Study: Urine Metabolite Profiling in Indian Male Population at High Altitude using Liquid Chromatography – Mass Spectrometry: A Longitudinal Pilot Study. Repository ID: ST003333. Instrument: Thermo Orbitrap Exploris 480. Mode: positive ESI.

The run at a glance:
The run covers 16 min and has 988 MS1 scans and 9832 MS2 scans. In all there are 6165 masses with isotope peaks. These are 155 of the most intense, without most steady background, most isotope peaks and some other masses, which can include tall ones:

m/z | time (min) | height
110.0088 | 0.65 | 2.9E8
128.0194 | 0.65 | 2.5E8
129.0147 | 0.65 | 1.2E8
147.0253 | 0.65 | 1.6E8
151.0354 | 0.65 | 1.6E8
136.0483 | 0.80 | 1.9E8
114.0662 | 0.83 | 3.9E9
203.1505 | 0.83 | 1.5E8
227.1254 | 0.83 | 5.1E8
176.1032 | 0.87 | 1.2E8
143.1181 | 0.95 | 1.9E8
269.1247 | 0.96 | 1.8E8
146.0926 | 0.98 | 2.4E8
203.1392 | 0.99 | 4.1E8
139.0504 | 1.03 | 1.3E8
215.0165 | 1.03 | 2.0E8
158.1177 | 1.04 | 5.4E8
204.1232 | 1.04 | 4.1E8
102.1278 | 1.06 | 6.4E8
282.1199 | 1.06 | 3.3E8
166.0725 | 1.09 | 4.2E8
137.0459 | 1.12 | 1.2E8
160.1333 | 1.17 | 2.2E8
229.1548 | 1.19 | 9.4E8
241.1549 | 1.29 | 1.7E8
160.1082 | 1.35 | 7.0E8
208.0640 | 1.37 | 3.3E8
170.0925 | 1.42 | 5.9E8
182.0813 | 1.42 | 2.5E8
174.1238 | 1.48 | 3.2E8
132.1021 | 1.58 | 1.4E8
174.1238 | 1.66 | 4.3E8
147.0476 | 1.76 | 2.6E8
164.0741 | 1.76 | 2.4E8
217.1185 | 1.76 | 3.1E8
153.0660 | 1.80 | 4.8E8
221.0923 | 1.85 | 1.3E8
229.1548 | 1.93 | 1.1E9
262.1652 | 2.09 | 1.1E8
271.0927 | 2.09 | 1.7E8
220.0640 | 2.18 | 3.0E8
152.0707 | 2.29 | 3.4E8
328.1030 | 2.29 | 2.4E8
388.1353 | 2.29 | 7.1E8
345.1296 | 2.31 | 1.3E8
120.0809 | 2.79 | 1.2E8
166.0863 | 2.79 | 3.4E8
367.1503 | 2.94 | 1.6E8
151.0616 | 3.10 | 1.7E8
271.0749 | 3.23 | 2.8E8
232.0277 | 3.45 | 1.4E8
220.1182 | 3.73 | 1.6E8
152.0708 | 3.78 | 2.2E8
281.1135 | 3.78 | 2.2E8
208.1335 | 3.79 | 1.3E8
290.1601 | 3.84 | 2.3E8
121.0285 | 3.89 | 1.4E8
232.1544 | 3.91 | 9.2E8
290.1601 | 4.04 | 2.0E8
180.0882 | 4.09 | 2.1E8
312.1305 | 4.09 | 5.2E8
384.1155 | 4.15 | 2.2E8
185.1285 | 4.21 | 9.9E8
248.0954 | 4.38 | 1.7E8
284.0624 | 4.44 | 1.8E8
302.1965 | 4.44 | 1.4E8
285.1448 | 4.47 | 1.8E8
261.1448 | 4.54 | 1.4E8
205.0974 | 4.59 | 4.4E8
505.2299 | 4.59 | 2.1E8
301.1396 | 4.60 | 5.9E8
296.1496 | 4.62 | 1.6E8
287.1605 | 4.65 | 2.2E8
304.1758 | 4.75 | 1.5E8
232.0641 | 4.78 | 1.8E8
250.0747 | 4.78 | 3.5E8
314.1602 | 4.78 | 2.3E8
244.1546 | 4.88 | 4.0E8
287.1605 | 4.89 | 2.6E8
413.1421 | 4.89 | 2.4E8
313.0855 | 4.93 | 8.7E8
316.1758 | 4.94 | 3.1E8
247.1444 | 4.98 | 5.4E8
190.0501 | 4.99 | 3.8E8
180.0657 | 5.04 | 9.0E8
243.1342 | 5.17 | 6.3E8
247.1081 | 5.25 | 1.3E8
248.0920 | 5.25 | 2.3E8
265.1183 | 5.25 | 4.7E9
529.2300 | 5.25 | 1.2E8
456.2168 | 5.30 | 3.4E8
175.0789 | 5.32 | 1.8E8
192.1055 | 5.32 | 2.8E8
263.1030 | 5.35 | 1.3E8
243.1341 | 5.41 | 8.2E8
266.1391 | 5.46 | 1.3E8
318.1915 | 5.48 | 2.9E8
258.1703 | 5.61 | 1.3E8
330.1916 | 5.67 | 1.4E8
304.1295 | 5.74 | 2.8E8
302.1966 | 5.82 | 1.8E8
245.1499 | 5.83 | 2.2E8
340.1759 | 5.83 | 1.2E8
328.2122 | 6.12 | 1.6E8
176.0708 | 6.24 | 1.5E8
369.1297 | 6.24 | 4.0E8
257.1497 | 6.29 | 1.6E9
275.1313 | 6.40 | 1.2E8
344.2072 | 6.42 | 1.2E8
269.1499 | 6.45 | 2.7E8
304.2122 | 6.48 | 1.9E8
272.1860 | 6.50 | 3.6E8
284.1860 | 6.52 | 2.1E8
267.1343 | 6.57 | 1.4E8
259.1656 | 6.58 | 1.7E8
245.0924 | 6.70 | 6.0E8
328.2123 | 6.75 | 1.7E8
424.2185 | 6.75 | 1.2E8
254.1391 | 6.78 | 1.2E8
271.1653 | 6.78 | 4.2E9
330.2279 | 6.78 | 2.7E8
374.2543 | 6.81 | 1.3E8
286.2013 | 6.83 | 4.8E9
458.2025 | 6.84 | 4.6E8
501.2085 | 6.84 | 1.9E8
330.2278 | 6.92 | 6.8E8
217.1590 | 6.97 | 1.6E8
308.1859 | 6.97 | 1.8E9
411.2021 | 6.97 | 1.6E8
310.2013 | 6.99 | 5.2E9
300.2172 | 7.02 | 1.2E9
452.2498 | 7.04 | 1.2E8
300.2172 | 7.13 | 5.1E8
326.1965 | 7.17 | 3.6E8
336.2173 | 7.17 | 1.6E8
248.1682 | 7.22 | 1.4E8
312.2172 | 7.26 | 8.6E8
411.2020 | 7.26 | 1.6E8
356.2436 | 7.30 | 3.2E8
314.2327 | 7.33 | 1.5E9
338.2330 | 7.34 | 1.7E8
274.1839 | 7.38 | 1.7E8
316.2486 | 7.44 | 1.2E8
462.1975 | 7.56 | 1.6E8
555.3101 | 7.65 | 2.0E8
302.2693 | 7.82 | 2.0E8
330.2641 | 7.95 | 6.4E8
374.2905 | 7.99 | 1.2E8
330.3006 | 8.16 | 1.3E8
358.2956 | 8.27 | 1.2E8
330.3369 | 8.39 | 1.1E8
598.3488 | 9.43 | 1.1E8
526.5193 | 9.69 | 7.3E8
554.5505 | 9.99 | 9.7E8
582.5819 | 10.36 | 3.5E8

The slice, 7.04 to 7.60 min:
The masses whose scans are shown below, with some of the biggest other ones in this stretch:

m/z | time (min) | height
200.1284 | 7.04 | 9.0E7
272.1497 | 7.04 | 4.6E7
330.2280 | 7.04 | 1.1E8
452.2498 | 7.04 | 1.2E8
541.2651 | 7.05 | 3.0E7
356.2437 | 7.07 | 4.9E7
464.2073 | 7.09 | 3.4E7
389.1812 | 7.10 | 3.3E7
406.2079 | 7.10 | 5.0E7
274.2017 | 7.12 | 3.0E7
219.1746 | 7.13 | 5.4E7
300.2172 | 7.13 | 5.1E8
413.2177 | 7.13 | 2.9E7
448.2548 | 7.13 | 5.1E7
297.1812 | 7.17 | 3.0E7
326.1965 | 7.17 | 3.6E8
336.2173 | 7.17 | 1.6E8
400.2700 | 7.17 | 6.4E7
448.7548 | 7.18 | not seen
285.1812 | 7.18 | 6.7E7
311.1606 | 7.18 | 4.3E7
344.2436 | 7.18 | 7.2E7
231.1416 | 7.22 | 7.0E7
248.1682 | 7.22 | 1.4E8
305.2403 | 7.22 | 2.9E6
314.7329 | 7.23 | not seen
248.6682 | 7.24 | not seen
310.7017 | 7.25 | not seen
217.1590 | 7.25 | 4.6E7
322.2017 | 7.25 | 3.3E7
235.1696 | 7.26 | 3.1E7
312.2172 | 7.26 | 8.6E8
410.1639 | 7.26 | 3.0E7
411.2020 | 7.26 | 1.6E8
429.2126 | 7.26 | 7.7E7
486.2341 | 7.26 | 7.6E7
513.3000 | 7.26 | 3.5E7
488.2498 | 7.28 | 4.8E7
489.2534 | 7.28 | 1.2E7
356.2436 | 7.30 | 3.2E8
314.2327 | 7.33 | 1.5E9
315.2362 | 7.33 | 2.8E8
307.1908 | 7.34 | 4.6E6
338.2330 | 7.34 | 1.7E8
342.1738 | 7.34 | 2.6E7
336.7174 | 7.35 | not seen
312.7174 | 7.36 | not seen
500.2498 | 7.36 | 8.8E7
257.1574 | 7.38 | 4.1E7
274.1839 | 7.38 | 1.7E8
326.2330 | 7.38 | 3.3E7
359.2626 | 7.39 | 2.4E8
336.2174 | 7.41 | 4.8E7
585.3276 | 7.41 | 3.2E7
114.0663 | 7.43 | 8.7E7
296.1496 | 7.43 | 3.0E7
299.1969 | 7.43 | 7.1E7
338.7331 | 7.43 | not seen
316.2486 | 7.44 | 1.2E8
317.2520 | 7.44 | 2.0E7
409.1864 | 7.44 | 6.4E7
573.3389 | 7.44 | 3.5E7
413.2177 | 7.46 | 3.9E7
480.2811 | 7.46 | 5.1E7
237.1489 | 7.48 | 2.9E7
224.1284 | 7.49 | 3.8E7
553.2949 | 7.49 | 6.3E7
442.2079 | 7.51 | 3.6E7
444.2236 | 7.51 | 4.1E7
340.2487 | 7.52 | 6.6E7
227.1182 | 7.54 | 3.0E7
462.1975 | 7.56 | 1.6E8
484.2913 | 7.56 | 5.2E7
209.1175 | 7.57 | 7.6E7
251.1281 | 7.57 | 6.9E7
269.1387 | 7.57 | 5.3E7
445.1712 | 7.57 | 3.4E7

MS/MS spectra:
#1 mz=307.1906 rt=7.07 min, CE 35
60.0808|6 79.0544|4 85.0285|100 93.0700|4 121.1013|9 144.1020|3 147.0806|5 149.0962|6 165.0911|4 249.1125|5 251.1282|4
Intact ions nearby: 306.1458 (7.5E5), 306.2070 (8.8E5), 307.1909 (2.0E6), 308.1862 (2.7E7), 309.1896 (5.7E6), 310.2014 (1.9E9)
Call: Tentative composition C18H27O4+. Estimated probability 0.70.
Peak formulas, by exact mass: 249.1125 = C14H17O4+ loss of C4H10; 165.0911 = C10H13O2+; 149.0962 = C10H13O+; 147.0806 = C10H11O+; 121.1013 = C9H13+; 85.0285 = C4H5O2+

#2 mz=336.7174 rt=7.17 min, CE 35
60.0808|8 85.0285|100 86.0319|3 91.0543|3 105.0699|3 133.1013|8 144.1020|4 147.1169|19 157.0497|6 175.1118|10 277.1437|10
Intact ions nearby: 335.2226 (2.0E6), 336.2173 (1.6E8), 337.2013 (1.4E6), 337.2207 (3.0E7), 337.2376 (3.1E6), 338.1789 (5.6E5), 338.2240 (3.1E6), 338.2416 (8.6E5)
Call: Fragments with one fitting formula: 133.1013 C10H13+, 85.0285 C4H5O2+, 60.0808 C3H10N+. Possible markers: 85.0285 (the acylcarnitine marker).

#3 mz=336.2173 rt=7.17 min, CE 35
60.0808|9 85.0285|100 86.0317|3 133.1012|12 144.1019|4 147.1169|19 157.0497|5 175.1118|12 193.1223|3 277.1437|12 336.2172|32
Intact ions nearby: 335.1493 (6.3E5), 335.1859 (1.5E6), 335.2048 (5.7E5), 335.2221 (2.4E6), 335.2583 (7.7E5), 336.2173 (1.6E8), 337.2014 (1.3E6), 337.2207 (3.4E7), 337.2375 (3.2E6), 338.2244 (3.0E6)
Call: The ion is C19H30NO4+. Estimated probability 1.00. Likely class: Fatty Acyls.
Peak formulas, by exact mass: 336.2172 = precursor; 277.1437 = C16H21O4+ loss of C3H9N; 175.1118 = C12H15O+; 157.0497 = C7H9O4+; 147.1169 = C11H15+; 144.1019 = C7H14NO2+; 133.1012 = C10H13+; 85.0285 = C4H5O2+; 60.0808 = C3H10N+

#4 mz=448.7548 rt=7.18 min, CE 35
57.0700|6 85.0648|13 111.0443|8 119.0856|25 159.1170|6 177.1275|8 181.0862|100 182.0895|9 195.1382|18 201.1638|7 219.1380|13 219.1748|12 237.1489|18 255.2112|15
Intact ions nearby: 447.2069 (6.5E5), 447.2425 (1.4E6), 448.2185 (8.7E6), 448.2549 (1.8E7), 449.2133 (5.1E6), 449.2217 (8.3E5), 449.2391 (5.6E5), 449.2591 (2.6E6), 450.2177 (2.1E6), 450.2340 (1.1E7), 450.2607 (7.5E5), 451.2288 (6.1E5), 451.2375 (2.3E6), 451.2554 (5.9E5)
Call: Fragments with one fitting formula: 159.1170 C12H15+, 119.0856 C9H11+, 111.0443 C6H7O2+, 85.0648 C5H9O+, 57.0700 C4H9+.

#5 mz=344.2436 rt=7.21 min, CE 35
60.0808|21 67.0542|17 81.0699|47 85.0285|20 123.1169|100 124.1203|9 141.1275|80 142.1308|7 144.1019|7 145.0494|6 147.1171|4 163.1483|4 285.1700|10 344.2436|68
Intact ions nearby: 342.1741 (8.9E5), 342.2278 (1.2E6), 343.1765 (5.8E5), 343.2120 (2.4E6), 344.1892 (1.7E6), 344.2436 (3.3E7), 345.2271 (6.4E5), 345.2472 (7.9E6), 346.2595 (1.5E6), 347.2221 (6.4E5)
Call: C18H34NO5+; most likely C18H33NO5 as [M+H]+. No structure assigned. Estimated probability 0.86.
Peak formulas, by exact mass: 344.2436 = precursor; 285.1700 = C15H25O5+ loss of C3H9N; 145.0494 = C6H9O4+; 144.1019 = C7H14NO2+; 141.1275 = C9H17O+; 123.1169 = C9H15+; 85.0285 = C4H5O2+; 81.0699 = C6H9+; 67.0542 = C5H7+; 60.0808 = C3H10N+

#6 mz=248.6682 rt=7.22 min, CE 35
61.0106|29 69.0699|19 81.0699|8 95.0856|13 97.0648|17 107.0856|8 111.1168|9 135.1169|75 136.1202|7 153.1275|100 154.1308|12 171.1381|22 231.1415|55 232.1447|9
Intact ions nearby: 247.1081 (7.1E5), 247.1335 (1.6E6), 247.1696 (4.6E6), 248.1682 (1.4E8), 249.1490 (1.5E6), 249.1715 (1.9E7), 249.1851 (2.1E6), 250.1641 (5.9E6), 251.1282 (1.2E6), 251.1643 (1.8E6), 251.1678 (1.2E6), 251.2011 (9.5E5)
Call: No confident match or formula.

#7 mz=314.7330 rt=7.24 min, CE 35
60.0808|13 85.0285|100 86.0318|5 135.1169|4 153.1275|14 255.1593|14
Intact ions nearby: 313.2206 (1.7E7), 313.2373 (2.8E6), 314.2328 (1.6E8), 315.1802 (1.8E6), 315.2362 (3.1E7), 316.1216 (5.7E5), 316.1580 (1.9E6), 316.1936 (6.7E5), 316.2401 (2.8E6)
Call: Fragments with one fitting formula: 85.0285 C4H5O2+, 60.0808 C3H10N+. Possible markers: 85.0285 (the acylcarnitine marker).

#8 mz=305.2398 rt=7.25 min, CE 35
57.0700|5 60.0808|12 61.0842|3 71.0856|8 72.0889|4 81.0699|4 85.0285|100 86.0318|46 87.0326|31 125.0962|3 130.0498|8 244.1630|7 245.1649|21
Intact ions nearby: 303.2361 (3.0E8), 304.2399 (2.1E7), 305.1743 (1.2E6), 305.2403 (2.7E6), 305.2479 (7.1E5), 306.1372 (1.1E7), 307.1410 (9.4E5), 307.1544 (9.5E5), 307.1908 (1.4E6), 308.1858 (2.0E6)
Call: Fragments with one fitting formula: 85.0285 C4H5O2+, 71.0856 C5H11+, 60.0808 C3H10N+, 57.0700 C4H9+. Possible markers: 85.0285 (the acylcarnitine marker).

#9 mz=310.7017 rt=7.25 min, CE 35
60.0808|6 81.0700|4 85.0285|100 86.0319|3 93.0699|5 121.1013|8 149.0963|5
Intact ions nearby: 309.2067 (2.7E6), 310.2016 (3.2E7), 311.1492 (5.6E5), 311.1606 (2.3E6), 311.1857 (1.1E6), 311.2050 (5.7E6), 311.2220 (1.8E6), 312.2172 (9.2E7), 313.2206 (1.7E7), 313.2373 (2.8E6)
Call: Fragments with one fitting formula: 85.0285 C4H5O2+, 60.0808 C3H10N+. Possible markers: 85.0285 (the acylcarnitine marker).

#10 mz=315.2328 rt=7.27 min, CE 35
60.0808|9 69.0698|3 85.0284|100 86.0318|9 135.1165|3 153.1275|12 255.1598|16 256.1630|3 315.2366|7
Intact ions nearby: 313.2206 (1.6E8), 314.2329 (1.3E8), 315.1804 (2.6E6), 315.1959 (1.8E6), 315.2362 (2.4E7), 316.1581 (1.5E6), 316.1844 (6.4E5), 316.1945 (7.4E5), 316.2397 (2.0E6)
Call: Fragments with one fitting formula: 153.1275 C10H17O+, 85.0284 C4H5O2+, 60.0808 C3H10N+. Possible markers: 85.0284 (the acylcarnitine marker). Formula candidates: C21H31O2+, score 0.45.

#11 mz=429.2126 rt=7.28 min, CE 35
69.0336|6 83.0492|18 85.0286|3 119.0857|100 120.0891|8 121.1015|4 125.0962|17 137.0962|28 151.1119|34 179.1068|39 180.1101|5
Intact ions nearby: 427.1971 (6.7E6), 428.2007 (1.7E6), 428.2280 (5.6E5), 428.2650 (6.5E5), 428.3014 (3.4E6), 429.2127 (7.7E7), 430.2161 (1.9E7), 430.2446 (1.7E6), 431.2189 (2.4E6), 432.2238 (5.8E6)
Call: C21H33O9+; most likely C21H32O9 as [M+H]+. No structure assigned. Estimated probability 0.70.
Peak formulas, by exact mass: 179.1068 = C11H15O2+; 151.1119 = C10H15O+; 137.0962 = C9H13O+; 125.0962 = C8H13O+; 119.0857 = C9H11+; 83.0492 = C5H7O+; 69.0336 = C4H5O+

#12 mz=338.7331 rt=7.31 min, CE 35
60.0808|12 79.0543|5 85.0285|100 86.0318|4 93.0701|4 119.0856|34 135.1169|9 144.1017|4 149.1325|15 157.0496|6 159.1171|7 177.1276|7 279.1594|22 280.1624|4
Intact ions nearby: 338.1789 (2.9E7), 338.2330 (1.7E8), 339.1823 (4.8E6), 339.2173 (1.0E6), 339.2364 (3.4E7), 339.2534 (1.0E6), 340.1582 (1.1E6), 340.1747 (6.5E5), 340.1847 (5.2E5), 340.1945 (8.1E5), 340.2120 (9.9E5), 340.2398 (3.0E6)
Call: Fragments with one fitting formula: 135.1169 C10H15+, 119.0856 C9H11+, 85.0285 C4H5O2+, 79.0543 C6H7+, 60.0808 C3H10N+. Possible markers: 85.0285 (the acylcarnitine marker).

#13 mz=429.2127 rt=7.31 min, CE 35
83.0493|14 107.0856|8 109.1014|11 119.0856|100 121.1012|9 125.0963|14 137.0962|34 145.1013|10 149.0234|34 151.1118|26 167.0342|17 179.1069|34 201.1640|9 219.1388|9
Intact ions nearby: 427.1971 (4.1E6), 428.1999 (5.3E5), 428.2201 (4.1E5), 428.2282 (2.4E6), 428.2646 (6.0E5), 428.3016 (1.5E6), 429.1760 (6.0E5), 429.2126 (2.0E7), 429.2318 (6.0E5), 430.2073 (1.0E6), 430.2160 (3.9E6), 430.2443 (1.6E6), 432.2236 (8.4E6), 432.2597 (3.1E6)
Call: Tentative composition C21H33O9+. Estimated probability 0.75.
Peak formulas, by exact mass: 219.1388 = C14H19O2+; 201.1640 = C15H21+; 179.1069 = C11H15O2+; 167.0342 = C8H7O4+; 151.1118 = C10H15O+; 149.0234 = C8H5O3+; 145.1013 = C11H13+; 137.0962 = C9H13O+; 125.0963 = C8H13O+; 121.1012 = C9H13+; 119.0856 = C9H11+; 109.1014 = C8H13+; 107.0856 = C8H11+; 83.0493 = C5H7O+

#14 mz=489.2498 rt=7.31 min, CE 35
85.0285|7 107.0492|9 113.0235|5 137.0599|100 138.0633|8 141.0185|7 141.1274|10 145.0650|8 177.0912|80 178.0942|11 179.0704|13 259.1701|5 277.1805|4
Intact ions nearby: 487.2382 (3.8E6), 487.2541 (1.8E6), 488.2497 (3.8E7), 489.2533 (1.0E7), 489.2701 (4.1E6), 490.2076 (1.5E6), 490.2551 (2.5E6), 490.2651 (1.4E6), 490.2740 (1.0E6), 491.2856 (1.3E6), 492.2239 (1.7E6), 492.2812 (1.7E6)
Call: Fragments with one fitting formula: 141.1274 C9H17O+, 141.0185 C6H5O4+, 137.0599 C8H9O2+, 113.0235 C5H5O3+, 107.0492 C7H7O+, 85.0285 C4H5O2+. Formula candidates: C27H37O8+, score 0.27; C28H33N4O4+, score 0.25.

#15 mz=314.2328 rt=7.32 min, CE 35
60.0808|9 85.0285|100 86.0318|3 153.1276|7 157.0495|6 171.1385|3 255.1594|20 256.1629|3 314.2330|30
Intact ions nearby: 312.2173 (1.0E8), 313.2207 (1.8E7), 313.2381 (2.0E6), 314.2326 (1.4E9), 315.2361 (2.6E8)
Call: CAR 10:1, C17H32NO4, [M]+ (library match). Double-bond position and branching are not determined.
Peak formulas, by exact mass: 314.2330 = precursor; 255.1594 = C14H23O4+ loss of C3H9N; 153.1276 = C10H17O+; 85.0285 = C4H5O2+; 60.0808 = C3H10N+

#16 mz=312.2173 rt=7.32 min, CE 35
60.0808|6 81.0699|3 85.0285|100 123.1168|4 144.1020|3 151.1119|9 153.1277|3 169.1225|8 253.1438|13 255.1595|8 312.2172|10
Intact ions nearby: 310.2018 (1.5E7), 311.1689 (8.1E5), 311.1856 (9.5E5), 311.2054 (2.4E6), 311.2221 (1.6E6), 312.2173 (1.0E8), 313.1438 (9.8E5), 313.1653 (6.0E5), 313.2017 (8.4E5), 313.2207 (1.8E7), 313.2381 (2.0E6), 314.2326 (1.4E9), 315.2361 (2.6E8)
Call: Lipid: CAR 10:2 (C17H29NO4, [M+H]+).
Peak formulas, by exact mass: 312.2172 = precursor; 255.1595 = C14H23O4+ loss of C3H7N; 253.1438 = C14H21O4+ loss of C3H9N; 169.1225 = C10H17O2+; 151.1119 = C10H15O+; 85.0285 = C4H5O2+; 60.0808 = C3H10N+

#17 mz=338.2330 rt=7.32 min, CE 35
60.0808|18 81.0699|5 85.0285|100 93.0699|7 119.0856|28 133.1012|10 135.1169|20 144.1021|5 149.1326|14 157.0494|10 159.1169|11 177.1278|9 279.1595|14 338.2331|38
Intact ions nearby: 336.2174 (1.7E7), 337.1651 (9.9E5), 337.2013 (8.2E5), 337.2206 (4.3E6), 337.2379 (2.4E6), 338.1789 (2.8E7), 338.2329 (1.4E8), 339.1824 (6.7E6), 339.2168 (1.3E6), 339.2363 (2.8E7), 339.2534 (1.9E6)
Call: Fragments are those of a acylcarnitine. Mass fits CAR 12:3, C19H31NO4, as [M+H]+.
Peak formulas, by exact mass: 338.2331 = precursor; 279.1595 = C16H23O4+ loss of C3H9N; 177.1278 = C12H17O+; 159.1169 = C12H15+; 157.0494 = C7H9O4+; 149.1326 = C11H17+; 144.1021 = C7H14NO2+; 135.1169 = C10H15+; 133.1012 = C10H13+; 119.0856 = C9H11+; 93.0699 = C7H9+; 85.0285 = C4H5O2+; 81.0699 = C6H9+; 60.0808 = C3H10N+

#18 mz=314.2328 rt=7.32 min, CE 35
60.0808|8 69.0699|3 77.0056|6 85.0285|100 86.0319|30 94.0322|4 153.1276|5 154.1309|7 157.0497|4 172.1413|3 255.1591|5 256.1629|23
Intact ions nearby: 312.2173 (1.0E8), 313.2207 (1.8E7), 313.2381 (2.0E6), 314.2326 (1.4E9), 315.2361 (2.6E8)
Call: Level 3: CAR 10:1 | C17H31NO4 | [M+H]+.
Peak formulas, by exact mass: 255.1591 = C14H23O4+ loss of C3H9N; 157.0497 = C7H9O4+; 153.1276 = C10H17O+; 85.0285 = C4H5O2+; 60.0808 = C3H10N+

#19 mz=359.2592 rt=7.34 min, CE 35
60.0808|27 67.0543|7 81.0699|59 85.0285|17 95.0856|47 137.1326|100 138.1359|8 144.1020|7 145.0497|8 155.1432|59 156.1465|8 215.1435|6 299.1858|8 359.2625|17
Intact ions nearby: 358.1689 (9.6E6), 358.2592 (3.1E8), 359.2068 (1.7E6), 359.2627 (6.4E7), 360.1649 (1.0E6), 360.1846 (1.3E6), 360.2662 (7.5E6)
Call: Fragments with one fitting formula: 155.1432 C10H19O+, 145.0497 C6H9O4+, 144.1020 C7H14NO2+, 137.1326 C10H17+, 95.0856 C7H11+, 85.0285 C4H5O2+, 81.0699 C6H9+, 67.0543 C5H7+, 60.0808 C3H10N+. Possible markers: 85.0285 (the acylcarnitine marker).

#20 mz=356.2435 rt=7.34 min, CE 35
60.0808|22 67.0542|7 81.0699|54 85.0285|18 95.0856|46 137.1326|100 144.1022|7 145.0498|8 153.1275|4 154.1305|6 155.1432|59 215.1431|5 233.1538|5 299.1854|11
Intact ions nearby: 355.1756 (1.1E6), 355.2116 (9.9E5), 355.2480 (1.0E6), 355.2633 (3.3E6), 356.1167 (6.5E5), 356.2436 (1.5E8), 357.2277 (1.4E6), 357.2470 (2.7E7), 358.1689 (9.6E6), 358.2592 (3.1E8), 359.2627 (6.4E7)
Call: Tentative composition C19H34NO5+. Estimated probability 0.76.
Peak formulas, by exact mass: 299.1854 = C16H27O5+ loss of C3H7N; 155.1432 = C10H19O+; 145.0498 = C6H9O4+; 144.1022 = C7H14NO2+; 137.1326 = C10H17+; 95.0856 = C7H11+; 85.0285 = C4H5O2+; 81.0699 = C6H9+; 67.0542 = C5H7+; 60.0808 = C3H10N+

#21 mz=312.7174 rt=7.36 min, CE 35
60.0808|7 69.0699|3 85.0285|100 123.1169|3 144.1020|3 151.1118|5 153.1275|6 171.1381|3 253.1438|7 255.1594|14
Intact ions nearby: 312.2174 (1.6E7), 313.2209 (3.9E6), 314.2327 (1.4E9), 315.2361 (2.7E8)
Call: Fragments with one fitting formula: 85.0285 C4H5O2+, 60.0808 C3H10N+. Possible markers: 85.0285 (the acylcarnitine marker).

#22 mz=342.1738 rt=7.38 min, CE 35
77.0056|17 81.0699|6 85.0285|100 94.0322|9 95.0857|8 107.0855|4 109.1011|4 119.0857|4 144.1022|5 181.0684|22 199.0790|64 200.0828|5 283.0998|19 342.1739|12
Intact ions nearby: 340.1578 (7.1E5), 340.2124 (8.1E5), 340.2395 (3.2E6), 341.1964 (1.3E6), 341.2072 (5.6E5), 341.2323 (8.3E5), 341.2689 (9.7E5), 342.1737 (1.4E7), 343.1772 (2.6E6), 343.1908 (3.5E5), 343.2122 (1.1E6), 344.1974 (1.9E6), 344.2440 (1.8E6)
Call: Tentative composition C17H28NO4S+. This spectrum alone may not be enough to confirm it. Estimated probability 0.76.
Peak formulas, by exact mass: 342.1739 = precursor; 283.0998 = C14H19O4S+ loss of C3H9N; 199.0790 = C10H15O2S+; 181.0684 = C10H13OS+; 144.1022 = C7H14NO2+; 119.0857 = C9H11+; 109.1011 = C8H13+; 107.0855 = C8H11+; 95.0857 = C7H11+; 94.0322 = C2H8NOS+; 85.0285 = C4H5O2+; 81.0699 = C6H9+; 77.0056 = C2H5OS+

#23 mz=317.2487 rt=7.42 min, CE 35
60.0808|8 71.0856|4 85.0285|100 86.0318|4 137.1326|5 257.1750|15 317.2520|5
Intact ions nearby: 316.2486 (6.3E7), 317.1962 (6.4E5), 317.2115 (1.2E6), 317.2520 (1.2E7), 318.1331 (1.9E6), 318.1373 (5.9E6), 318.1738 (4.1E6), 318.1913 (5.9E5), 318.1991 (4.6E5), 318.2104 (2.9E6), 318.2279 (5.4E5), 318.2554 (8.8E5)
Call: Fragments with one fitting formula: 85.0285 C4H5O2+, 60.0808 C3H10N+. Possible markers: 85.0285 (the acylcarnitine marker). Formula candidates: C21H33O2+, score 0.17.

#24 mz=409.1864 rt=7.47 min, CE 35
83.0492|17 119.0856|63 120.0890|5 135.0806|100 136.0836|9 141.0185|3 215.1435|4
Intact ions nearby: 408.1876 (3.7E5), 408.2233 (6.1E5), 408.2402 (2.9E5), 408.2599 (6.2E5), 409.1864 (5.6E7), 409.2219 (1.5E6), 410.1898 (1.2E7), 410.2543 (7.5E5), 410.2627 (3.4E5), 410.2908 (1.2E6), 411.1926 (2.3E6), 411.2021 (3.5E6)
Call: C21H29O8+; most likely C21H28O8 as [M+H]+. No structure assigned. Estimated probability 0.77.
Peak formulas, by exact mass: 135.0806 = C9H11O+; 119.0856 = C9H11+; 83.0492 = C5H7O+

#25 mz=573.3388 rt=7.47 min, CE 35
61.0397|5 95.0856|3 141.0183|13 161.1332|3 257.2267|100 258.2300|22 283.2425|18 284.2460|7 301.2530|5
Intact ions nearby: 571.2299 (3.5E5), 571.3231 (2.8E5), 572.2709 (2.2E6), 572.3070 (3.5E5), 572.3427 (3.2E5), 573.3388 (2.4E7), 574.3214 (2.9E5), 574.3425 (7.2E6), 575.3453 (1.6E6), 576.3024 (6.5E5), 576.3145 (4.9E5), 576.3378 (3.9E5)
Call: Formula candidates: C28H49N2O10+, score 0.59. Top candidate: [M+NH4]+ of C28H45NO10. If C28H49N2O10+: fragment formulas: 301.2530 C21H33O+, 283.2425 C21H31+, 257.2267 C19H29+, 141.0183 C6H5O4+.

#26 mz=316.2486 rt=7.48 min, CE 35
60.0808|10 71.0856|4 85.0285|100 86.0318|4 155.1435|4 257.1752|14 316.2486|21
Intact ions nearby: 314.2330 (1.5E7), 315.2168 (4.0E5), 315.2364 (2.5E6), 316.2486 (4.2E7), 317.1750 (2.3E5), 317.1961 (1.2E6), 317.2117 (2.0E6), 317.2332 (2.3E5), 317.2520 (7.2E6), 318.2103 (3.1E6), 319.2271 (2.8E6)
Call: Lipid CAR 10:0 (C17H33NO4, [M+H]+), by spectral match. Branching and the place of the chain on the backbone are not determined.
Peak formulas, by exact mass: 316.2486 = precursor; 257.1752 = C14H25O4+ loss of C3H9N; 155.1435 = C10H19O+; 85.0285 = C4H5O2+; 71.0856 = C5H11+; 60.0808 = C3H10N+

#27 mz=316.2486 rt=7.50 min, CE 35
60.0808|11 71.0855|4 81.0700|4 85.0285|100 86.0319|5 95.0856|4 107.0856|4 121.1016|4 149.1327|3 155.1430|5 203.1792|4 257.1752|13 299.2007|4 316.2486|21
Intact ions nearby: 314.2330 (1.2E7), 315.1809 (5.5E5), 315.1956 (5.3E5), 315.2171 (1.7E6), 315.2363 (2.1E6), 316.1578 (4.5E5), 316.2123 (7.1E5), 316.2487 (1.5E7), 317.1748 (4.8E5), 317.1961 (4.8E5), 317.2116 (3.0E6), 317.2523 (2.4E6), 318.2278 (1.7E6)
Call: Level 3: CAR 10:0 | C17H33NO4 | [M+H]+.
Peak formulas, by exact mass: 316.2486 = precursor; 257.1752 = C14H25O4+ loss of C3H9N; 155.1430 = C10H19O+; 85.0285 = C4H5O2+; 60.0808 = C3H10N+

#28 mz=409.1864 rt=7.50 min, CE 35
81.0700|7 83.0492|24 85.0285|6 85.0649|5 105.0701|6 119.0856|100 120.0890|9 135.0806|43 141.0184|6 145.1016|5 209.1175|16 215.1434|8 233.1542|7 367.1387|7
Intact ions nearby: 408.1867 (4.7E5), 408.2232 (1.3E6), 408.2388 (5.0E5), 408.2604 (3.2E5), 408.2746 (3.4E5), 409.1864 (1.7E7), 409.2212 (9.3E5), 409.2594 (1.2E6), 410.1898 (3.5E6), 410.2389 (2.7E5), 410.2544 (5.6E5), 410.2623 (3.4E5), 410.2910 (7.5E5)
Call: Tentative composition C21H29O8+. Estimated probability 0.63.
Peak formulas, by exact mass: 367.1387 = C18H23O8+ loss of C3H6; 233.1542 = C15H21O2+; 215.1434 = C15H19O+; 209.1175 = C12H17O3+; 145.1016 = C11H13+; 141.0184 = C6H5O4+; 135.0806 = C9H11O+; 119.0856 = C9H11+; 105.0701 = C8H9+; 85.0649 = C5H9O+; 85.0285 = C4H5O2+; 83.0492 = C5H7O+; 81.0700 = C6H9+

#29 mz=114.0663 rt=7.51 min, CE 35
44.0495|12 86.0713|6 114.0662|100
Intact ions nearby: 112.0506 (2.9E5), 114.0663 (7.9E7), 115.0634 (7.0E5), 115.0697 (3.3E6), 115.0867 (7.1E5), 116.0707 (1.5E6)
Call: [M+H]+ of C4H7N3O, probably Creatinine, CN1CC(=O)NC1=N. Estimated probability 0.85.
Candidates for C4H7N3O [M+H]+, with the chance of each: Creatinine, CN1CC(=O)NC1=N, p=0.85; other, p=0.15
Peak formulas, by exact mass: 114.0662 = precursor; 86.0713 = C3H8N3+ loss of CO; 44.0495 = C2H6N+ loss of C2H2N2O

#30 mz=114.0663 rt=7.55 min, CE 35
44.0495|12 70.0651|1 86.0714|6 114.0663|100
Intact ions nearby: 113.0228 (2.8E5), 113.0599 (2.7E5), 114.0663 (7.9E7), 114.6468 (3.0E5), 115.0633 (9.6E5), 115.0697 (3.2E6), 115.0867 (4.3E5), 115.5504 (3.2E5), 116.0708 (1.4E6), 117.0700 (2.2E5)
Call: C4H8N3O+; most likely C4H7N3O as [M+H]+. No structure assigned. Estimated probability 0.83.
Candidates for C4H7N3O [M+H]+, with the chance of each: Creatinine, CN1CC(=O)NC1=N, p=0.36; other, p=0.64
Peak formulas, by exact mass: 114.0663 = precursor; 86.0714 = C3H8N3+ loss of CO; 44.0495 = C2H6N+ loss of C2H2N2O

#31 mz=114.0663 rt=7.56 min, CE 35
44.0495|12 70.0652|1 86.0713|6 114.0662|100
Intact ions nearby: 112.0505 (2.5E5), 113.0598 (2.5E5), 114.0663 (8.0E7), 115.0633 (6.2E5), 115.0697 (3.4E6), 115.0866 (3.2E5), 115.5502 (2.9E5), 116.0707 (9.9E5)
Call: C4H8N3O+; most likely C4H7N3O as [M+H]+. No structure assigned. Estimated probability 0.93.
Candidates for C4H7N3O [M+H]+, with the chance of each: Creatinine, CN1CC(=O)NC1=N, p=0.36; other, p=0.64
Peak formulas, by exact mass: 114.0662 = precursor; 86.0713 = C3H8N3+ loss of CO; 44.0495 = C2H6N+ loss of C2H2N2O

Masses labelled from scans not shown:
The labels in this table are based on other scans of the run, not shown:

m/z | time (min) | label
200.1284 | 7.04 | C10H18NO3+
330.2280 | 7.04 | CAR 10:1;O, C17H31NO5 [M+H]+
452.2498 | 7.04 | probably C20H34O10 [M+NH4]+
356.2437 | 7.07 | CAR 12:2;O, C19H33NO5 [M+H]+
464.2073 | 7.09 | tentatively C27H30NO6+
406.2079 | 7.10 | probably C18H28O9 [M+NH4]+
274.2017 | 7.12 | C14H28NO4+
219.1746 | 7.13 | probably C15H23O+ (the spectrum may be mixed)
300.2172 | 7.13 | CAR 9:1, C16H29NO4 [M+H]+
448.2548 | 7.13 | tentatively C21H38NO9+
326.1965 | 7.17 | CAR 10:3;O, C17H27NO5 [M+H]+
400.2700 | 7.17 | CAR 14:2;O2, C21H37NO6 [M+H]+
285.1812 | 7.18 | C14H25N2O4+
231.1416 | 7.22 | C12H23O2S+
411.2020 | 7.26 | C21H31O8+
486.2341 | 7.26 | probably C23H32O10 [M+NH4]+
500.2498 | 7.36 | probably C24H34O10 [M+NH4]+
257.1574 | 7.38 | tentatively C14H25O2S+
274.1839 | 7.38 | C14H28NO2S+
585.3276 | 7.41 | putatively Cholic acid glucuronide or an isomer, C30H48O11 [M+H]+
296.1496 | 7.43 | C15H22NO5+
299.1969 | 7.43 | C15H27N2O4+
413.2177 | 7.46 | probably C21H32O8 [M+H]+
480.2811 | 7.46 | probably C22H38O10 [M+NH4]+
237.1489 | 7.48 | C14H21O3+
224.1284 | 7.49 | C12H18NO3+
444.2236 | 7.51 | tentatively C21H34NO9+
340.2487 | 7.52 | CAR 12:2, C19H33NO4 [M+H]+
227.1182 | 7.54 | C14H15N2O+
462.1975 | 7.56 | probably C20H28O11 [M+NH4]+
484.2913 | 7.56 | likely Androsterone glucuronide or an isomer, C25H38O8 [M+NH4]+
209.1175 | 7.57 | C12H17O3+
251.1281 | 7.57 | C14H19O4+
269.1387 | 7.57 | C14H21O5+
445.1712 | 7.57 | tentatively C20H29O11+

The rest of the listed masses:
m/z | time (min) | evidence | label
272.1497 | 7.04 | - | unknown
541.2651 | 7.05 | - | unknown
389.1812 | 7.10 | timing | probably [M+H]+ of the molecule that gives 406.2079 (C18H28O9)
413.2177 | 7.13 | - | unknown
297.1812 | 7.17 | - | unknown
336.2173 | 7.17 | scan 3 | C19H30NO4+
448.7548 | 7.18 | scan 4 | unknown
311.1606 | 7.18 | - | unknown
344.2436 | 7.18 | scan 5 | probably C18H33NO5 [M+H]+
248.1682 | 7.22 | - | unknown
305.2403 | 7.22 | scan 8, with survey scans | probably an isotope peak of 302.2326
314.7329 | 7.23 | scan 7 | unknown
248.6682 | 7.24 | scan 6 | unknown
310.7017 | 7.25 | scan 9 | unknown
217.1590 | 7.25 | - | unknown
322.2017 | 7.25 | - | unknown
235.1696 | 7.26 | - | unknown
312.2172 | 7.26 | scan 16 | CAR 10:2, C17H29NO4 [M+H]+
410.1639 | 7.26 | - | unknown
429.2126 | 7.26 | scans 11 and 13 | probably C21H32O9 [M+H]+
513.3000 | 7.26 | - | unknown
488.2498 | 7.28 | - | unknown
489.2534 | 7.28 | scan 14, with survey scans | probably an isotope peak of 488.2498
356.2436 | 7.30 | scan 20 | tentatively C19H34NO5+
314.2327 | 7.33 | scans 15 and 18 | putatively CAR 10:1, C17H32NO4 [M]+
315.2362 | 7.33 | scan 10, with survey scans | probably an isotope peak of 314.2327
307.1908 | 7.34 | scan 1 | tentatively C18H27O4+
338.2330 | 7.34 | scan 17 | CAR 12:3, C19H31NO4 [M+H]+
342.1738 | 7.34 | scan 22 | tentatively C17H28NO4S+
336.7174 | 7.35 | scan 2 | unknown
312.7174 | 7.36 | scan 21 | unknown
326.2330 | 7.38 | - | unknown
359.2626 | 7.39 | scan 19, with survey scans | probably an isotope peak of 358.2590
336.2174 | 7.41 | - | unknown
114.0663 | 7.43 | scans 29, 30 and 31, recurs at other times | likely Creatinine, C4H7N3O [M+H]+ (perhaps background, or a peak's tail)
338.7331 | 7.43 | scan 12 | unknown
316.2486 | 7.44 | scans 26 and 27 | putatively CAR 10:0, C17H33NO4 [M+H]+
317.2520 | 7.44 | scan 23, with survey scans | probably an isotope peak of 316.2486
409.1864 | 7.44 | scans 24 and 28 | probably C21H28O8 [M+H]+
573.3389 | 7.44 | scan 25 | unknown
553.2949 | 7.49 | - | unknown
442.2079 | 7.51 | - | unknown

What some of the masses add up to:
- At 7.10 min, 2 masses probably come from one molecule, C18H28O9: 406.2079 [M+NH4]+ and 389.1812 [M+H]+.